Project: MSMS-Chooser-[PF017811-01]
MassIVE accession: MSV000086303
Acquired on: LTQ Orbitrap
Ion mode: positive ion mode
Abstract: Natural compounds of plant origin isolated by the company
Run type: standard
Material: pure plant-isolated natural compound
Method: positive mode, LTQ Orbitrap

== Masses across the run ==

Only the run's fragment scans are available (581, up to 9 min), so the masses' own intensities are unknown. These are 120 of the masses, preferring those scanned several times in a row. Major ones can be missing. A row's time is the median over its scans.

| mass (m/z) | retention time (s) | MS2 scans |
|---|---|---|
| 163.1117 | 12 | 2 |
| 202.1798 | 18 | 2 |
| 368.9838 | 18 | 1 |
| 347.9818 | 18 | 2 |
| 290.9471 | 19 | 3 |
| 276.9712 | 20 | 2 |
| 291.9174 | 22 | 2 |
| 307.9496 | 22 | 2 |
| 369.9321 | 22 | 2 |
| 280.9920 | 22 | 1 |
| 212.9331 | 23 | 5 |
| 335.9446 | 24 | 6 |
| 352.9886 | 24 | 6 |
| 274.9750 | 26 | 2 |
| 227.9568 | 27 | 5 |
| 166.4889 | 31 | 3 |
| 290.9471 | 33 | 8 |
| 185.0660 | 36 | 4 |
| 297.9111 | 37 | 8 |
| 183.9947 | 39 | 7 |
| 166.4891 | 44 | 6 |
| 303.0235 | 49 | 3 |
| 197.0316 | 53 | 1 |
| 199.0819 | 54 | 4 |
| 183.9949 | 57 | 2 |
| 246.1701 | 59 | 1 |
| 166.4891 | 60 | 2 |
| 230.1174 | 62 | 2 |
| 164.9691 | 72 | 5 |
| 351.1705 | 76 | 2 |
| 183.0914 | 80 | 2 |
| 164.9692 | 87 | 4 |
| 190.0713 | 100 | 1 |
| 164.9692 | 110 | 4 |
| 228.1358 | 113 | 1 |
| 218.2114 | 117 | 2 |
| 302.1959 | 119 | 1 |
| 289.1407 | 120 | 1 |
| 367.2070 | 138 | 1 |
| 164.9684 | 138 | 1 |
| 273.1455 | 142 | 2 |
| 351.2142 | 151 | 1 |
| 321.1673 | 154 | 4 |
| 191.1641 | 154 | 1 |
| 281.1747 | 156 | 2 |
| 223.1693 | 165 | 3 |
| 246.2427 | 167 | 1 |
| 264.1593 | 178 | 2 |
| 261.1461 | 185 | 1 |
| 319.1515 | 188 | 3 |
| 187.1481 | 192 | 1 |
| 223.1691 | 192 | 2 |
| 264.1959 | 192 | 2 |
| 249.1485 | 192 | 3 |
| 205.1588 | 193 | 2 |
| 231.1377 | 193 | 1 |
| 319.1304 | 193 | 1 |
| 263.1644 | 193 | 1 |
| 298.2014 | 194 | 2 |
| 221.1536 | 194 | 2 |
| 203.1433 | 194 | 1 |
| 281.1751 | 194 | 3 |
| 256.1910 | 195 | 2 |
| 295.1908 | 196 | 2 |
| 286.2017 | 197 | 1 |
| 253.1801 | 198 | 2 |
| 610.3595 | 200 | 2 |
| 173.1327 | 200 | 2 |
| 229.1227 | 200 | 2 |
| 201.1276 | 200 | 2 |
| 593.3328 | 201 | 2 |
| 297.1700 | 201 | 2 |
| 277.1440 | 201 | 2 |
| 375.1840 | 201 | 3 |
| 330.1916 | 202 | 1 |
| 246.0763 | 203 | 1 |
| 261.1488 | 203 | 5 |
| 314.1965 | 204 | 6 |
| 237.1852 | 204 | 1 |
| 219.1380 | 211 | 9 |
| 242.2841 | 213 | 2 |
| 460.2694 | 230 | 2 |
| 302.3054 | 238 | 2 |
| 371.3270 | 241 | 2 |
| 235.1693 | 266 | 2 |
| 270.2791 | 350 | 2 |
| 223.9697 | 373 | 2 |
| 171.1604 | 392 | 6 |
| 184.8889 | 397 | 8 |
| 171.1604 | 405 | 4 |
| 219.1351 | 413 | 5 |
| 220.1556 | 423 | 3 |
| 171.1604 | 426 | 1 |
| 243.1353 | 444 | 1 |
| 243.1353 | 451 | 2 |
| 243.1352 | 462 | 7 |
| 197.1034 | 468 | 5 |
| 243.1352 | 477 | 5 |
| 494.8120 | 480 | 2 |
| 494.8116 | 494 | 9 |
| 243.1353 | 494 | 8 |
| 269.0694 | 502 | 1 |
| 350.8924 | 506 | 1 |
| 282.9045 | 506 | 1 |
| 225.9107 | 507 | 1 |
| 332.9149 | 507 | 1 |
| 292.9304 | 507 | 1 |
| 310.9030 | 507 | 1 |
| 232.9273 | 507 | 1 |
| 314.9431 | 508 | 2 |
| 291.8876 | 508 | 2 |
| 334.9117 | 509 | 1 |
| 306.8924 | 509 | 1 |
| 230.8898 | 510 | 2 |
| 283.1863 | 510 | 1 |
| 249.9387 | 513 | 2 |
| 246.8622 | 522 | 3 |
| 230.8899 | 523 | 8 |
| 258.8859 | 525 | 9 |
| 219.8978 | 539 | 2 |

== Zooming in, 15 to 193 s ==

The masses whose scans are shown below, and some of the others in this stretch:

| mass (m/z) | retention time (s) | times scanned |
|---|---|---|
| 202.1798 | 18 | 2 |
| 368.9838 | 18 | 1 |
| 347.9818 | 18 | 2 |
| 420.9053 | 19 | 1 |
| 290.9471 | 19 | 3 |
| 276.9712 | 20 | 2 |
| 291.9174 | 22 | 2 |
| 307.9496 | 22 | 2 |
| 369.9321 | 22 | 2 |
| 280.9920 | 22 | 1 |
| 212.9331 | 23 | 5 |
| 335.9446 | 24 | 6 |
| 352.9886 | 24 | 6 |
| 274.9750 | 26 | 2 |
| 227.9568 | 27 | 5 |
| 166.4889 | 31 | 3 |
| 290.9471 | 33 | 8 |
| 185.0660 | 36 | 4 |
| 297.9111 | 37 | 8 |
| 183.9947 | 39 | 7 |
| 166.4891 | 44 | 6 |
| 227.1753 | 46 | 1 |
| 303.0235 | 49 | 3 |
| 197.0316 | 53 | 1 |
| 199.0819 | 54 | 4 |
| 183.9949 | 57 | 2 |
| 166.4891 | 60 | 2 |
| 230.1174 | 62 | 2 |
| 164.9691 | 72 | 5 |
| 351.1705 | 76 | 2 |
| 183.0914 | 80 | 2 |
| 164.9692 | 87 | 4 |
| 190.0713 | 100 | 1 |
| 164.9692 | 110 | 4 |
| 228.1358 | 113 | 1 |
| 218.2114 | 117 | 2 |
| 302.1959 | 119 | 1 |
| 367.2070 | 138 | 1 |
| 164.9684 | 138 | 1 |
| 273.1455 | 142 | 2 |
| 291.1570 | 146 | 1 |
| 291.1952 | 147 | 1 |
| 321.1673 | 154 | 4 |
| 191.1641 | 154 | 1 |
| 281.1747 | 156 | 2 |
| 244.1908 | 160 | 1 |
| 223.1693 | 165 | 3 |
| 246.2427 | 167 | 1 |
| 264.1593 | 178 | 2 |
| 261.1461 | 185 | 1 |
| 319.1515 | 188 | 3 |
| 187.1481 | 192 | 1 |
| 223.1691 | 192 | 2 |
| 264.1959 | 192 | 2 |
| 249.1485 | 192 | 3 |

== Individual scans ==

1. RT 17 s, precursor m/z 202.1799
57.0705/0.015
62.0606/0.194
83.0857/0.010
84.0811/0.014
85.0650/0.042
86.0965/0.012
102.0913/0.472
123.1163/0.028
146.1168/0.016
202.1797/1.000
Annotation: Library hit: 4-Hydroxy-1-(2-hydroxyethyl)-2,2,6,6-tetramethylpiperidine; C11H23NO2; [M+H]+; CC1(C)CC(O)CC(C)(C)N1CCO. A positional isomer or stereoisomer could give the same spectrum.
Peak assignments:
- 202.1797: C11H24NO2+ (precursor)
- 146.1168: C7H16NO2+ (loss of C4H8)
- 123.1163: C9H15+
- 102.0913: C5H12NO+
- 85.0650: C5H9O+
- 84.0811: C5H10N+ tetrahydropyridinium (piperidine type)
- 83.0857: C6H11+
- 62.0606: C2H8NO+

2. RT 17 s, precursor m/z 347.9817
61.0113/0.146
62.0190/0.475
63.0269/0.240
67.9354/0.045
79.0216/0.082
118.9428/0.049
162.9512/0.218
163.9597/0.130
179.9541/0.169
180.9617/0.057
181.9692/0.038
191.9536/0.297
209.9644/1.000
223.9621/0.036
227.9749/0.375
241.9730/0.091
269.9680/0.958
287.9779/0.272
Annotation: Reads as inorganic or metal-containing ion.

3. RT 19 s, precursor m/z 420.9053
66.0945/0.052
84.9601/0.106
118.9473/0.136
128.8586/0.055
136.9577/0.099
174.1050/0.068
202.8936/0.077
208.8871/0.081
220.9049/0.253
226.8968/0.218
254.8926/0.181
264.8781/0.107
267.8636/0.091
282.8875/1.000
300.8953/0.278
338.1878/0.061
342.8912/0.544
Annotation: Reads as inorganic or metal-containing ion.

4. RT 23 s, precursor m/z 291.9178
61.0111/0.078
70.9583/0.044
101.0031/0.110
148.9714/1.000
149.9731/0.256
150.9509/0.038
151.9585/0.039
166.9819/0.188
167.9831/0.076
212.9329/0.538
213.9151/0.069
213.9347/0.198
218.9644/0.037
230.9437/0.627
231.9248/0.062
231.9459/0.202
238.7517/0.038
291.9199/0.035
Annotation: Reads as inorganic or metal-containing ion.

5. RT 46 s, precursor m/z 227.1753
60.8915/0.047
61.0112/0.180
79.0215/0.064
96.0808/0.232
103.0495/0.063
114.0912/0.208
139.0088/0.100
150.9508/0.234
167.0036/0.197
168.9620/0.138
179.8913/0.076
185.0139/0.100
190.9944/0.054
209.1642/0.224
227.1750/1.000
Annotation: The ion is C12H23N2O2+.

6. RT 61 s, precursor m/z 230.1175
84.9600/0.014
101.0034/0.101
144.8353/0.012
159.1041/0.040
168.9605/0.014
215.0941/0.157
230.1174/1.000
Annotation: Best ion formula, uncertain: C14H16NO2+.
Peak assignments:
- 230.1174: C14H16NO2+ (precursor)
- 215.0941: C13H13NO2+•
- 159.1041: C11H13N+•

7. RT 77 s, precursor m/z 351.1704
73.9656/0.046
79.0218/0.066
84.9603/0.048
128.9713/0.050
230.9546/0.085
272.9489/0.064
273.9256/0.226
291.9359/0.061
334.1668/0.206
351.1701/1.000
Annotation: Best ion formula, uncertain: C21H23N2O3+. Another ion of the same compound would help confirm this.

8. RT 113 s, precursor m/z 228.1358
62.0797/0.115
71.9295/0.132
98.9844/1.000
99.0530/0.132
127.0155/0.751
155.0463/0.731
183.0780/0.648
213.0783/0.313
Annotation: Likely formula C8H19O4P ([M+NH4]+, ion C8H23NO4P+).
Peak assignments:
- 183.0780: C6H16O4P+ (loss of C2H7N)
- 155.0463: C4H12O4P+ (loss of C4H11N)
- 127.0155: C2H8O4P+
- 98.9844: H4O4P+
Possible structures for C8H19O4P [M+NH4]+ (probability):
- 40% butyl diethyl phosphate, CCCCOP(=O)(OCC)OCC
- 3% diethyl 2-methylpropyl phosphate, CCOP(=O)(OCC)OCC(C)C
- 57% something else

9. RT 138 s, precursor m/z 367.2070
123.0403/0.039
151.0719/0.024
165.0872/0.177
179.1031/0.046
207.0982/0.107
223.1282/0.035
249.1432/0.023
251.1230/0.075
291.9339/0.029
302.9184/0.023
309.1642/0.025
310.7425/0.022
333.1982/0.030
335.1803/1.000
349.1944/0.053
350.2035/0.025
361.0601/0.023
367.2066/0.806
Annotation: Neutral losses: CH4O to 335.1803. Candidate ion formulas, none certain: C15H31N2O8+, score 0.68. If right, neutral C15H30N2O8, [M+H]+. Under C15H31N2O8+: assigned ions: 335.1803 C14H27N2O7+, 251.1230 C9H19N2O6+, 207.0982 C7H15N2O5+, 179.1031 C6H15N2O4+, 165.0872 C5H13N2O4+.

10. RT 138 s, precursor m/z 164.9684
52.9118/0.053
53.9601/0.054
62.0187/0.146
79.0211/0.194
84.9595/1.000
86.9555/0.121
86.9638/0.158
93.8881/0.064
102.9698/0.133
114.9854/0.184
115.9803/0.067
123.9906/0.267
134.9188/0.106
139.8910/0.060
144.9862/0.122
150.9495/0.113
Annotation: Reads as inorganic or metal-containing ion.

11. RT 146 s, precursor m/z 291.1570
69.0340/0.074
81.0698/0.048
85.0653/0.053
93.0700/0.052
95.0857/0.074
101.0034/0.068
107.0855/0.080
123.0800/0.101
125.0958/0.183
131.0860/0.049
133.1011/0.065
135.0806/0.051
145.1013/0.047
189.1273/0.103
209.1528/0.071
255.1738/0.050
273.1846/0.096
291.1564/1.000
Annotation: Best ion formula, uncertain: C15H24NaO4+.
Peak assignments:
- 291.1564: C15H24NaO4+ (precursor)
- 209.1528: C13H21O2+ (loss of C2H3NaO2)
- 189.1273: C13H17O+
- 145.1013: C11H13+
- 135.0806: C9H11O+
- 133.1011: C10H13+
- 131.0860: C10H11+
- 125.0958: C8H13O+
- 123.0800: C8H11O+
- 107.0855: C8H11+
- 95.0857: C7H11+
- 93.0700: C7H9+
- 85.0653: C5H9O+
- 81.0698: C6H9+
- 69.0340: C4H5O+

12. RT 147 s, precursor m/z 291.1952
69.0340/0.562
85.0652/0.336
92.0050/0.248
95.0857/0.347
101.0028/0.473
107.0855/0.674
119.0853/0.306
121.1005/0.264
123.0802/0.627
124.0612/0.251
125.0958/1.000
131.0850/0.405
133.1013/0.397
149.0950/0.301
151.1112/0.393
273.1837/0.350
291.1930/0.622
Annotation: The ion is C18H27O3+.
Peak assignments:
- 291.1930: C18H27O3+ (precursor)
- 273.1837: C18H25O2+ (loss of H2O)
- 151.1112: C10H15O+
- 149.0950: C10H13O+
- 133.1013: C10H13+
- 131.0850: C10H11+
- 125.0958: C8H13O+
- 123.0802: C8H11O+
- 121.1005: C9H13+
- 119.0853: C9H11+
- 107.0855: C8H11+
- 95.0857: C7H11+
- 85.0652: C5H9O+
- 69.0340: C4H5O+

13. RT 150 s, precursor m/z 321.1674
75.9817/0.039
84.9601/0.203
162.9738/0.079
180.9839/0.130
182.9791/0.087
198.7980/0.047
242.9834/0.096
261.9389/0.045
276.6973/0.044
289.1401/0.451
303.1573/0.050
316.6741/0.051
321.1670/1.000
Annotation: Likely formula C16H26O5 ([M+Na]+, ion C16H26NaO5+).

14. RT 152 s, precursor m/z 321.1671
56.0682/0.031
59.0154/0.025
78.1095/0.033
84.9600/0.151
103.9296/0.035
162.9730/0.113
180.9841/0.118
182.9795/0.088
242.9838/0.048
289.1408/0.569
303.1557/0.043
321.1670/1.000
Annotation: Likely formula C16H26O5 ([M+Na]+, ion C16H26NaO5+).
Peak assignments:
- 321.1670: C16H26NaO5+ (precursor)
- 303.1557: C16H24NaO4+ (loss of H2O)
- 289.1408: C15H22NaO4+ (loss of CH4O)

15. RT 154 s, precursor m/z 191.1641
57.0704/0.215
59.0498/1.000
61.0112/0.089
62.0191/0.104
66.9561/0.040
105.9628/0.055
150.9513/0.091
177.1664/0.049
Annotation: Likely formula C10H22O3 ([M+H]+, ion C10H23O3+). Likely class: Organooxygen compounds.
Peak assignments:
- 59.0498: C3H7O+
- 57.0704: C4H9+
Possible structures for C10H22O3 [M+H]+ (probability):
- 10% 1-(1-butoxypropan-2-yloxy)propan-2-ol, CCCCOCC(C)OCC(C)O
- 10% 3-(3-butoxypropoxy)propan-1-ol, CCCCOCCCOCCCO (in silico)
- 3% 2-(2-butoxypropoxy)propan-1-ol, CCCCOC(C)COC(C)CO
- 77% something else

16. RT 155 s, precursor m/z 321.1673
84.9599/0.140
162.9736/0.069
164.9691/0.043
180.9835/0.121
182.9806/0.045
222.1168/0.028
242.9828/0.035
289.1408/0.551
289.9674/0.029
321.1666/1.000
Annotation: Likely formula C16H26O5 ([M+Na]+, ion C16H26NaO5+).
Peak assignments:
- 321.1666: C16H26NaO5+ (precursor)
- 289.1408: C15H22NaO4+ (loss of CH4O)

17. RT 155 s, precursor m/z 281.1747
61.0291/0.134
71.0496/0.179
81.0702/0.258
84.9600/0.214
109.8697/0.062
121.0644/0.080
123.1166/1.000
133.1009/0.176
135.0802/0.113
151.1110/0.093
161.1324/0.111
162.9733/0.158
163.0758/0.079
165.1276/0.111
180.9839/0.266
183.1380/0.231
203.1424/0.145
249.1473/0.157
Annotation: The ion is C16H25O4+.
Peak assignments:
- 249.1473: C15H21O3+ (loss of CH4O)
- 203.1424: C14H19O+ (loss of C2H6O3)
- 183.1380: C11H19O2+ (loss of C5H6O2)
- 165.1276: C11H17O+
- 163.0758: C10H11O2+
- 161.1324: C12H17+
- 151.1110: C10H15O+
- 135.0802: C9H11O+
- 133.1009: C10H13+
- 123.1166: C9H15+
- 121.0644: C8H9O+
- 81.0702: C6H9+
- 71.0496: C4H7O+
- 61.0291: C2H5O2+

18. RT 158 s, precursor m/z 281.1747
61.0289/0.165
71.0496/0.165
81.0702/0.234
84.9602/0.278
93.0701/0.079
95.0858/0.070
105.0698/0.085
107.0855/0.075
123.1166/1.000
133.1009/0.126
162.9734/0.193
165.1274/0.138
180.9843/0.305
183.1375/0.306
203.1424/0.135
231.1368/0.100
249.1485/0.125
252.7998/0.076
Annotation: The ion is C16H25O4+.
Peak assignments:
- 249.1485: C15H21O3+ (loss of CH4O)
- 231.1368: C15H19O2+
- 203.1424: C14H19O+ (loss of C2H6O3)
- 183.1375: C11H19O2+ (loss of C5H6O2)
- 165.1274: C11H17O+
- 133.1009: C10H13+
- 123.1166: C9H15+
- 107.0855: C8H11+
- 105.0698: C8H9+
- 95.0858: C7H11+
- 93.0701: C7H9+
- 81.0702: C6H9+
- 71.0496: C4H7O+
- 61.0289: C2H5O2+

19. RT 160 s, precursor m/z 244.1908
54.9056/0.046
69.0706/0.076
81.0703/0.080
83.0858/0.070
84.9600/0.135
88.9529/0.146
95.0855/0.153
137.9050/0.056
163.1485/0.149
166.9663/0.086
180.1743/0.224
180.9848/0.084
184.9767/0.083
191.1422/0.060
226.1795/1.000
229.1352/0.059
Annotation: Likely N-Undecanoylglycine, CCCCCCCCCCC(=O)NCC(=O)O or a close isomer (C13H25NO3, [M+H]+).
Peak assignments:
- 226.1795: C13H24NO2+ (loss of H2O)
- 191.1422: C13H19O+ (loss of 2 H2O + NH3)
- 180.1743: C12H22N+ (loss of CH2O2 + H2O)
- 163.1485: C12H19+
- 95.0855: C7H11+
- 83.0858: C6H11+
- 81.0703: C6H9+
- 69.0706: C5H9+

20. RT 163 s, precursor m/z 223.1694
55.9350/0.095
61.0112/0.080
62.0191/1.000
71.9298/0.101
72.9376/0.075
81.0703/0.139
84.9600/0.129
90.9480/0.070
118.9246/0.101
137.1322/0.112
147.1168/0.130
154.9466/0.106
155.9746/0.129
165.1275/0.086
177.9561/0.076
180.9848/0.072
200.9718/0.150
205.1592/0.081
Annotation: Best ion formula, uncertain: C14H23O2+. The call may need more than this one scan. Much of the strong signal is not assigned to this ion.

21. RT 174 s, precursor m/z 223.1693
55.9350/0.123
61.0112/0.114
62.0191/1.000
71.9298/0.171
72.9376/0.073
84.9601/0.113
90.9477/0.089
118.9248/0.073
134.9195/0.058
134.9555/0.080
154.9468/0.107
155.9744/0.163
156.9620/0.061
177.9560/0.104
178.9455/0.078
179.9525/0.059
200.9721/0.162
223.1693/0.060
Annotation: Best ion formula, uncertain: C14H23O2+. The call may need more than this one scan. Much of the strong signal is not assigned to this ion.

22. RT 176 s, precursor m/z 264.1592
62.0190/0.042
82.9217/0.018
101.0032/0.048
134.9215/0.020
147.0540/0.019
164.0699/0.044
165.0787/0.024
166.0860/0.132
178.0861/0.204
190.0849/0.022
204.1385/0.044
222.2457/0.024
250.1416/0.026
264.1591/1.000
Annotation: Likely formula C15H21NO3 ([M+H]+, ion C15H22NO3+).
Peak assignments:
- 264.1591: C15H22NO3+ (precursor)
- 204.1385: C13H18NO+ (loss of C2H4O2)
- 178.0861: C10H12NO2+ (loss of C5H10O)
- 166.0860: C9H12NO2+ (loss of C6H10O)
- 165.0787: C9H11NO2+•
- 164.0699: C9H10NO2+

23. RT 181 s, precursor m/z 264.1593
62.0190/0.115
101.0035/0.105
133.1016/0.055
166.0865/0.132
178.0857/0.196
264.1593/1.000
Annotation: Likely formula C15H21NO3 ([M+H]+, ion C15H22NO3+).
Peak assignments:
- 264.1593: C15H22NO3+ (precursor)
- 178.0857: C10H12NO2+ (loss of C5H10O)
- 166.0865: C9H12NO2+ (loss of C6H10O)
- 133.1016: C10H13+

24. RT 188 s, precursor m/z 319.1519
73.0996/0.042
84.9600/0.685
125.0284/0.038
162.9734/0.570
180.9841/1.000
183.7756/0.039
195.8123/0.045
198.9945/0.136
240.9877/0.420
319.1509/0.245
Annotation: The ion is C16H24NaO5+. Another ion of the same compound would help confirm this. Much of the strong signal is not assigned to this ion.

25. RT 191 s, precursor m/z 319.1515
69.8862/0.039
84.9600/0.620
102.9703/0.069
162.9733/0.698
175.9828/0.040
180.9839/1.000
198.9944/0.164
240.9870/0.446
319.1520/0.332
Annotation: The ion is C16H24NaO5+. Another ion of the same compound would help confirm this. Much of the strong signal is not assigned to this ion.

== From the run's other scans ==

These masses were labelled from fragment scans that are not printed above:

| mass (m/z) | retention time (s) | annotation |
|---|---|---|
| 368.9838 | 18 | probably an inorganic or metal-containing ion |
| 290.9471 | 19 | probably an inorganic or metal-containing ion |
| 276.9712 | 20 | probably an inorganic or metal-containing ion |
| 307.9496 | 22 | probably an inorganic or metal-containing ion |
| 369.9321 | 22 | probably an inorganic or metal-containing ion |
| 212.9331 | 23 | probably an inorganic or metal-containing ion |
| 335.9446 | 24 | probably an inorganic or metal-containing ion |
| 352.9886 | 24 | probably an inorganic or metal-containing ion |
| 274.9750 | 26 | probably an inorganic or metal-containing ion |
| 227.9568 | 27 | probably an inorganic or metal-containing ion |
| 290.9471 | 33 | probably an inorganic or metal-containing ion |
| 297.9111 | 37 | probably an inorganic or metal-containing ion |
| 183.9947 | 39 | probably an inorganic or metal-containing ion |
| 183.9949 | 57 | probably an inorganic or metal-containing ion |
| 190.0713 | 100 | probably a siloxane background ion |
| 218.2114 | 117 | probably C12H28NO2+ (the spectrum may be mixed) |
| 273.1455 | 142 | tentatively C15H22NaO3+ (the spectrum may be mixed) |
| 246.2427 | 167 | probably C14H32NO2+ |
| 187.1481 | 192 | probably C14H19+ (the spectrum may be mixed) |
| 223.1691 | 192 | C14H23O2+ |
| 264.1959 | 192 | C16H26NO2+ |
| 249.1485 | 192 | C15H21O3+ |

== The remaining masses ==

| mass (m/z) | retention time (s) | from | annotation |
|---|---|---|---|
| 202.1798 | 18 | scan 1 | putatively 4-Hydroxy-1-(2-hydroxyethyl)-2,2,6,6-tetramethylpiperidine, C11H23NO2 [M+H]+, usually a lab contaminant |
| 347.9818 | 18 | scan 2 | probably an inorganic or metal-containing ion |
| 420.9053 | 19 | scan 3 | probably an inorganic or metal-containing ion |
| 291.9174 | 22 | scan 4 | probably an inorganic or metal-containing ion |
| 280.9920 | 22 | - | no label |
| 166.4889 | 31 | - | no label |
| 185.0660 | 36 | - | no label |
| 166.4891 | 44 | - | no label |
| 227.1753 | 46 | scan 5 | probably C12H23N2O2+ |
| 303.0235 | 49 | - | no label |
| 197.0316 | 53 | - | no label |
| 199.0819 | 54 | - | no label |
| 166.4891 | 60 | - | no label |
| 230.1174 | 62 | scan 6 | tentatively C14H16NO2+ |
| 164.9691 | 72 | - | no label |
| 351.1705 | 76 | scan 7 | tentatively C21H23N2O3+ |
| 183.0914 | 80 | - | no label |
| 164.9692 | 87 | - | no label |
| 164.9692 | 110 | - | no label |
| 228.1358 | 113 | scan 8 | probably C8H19O4P [M+NH4]+ |
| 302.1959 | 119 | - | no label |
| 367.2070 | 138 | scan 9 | no label |
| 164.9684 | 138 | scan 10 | probably an inorganic or metal-containing ion |
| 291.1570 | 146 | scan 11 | tentatively C15H24NaO4+ |
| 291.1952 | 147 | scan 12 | C18H27O3+ |
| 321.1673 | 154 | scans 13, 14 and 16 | probably C16H26O5 [M+Na]+ |
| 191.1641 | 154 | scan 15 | probably C10H22O3 [M+H]+ |
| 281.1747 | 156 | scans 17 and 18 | C16H25O4+ |
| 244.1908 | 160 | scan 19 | likely N-Undecanoylglycine or an isomer, C13H25NO3 [M+H]+ |
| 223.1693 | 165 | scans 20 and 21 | tentatively C14H23O2+ (the spectrum may be mixed) |
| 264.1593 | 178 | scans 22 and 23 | probably C15H21NO3 [M+H]+ |
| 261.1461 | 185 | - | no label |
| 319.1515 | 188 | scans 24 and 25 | probably C16H24NaO5+ (the spectrum may be mixed) |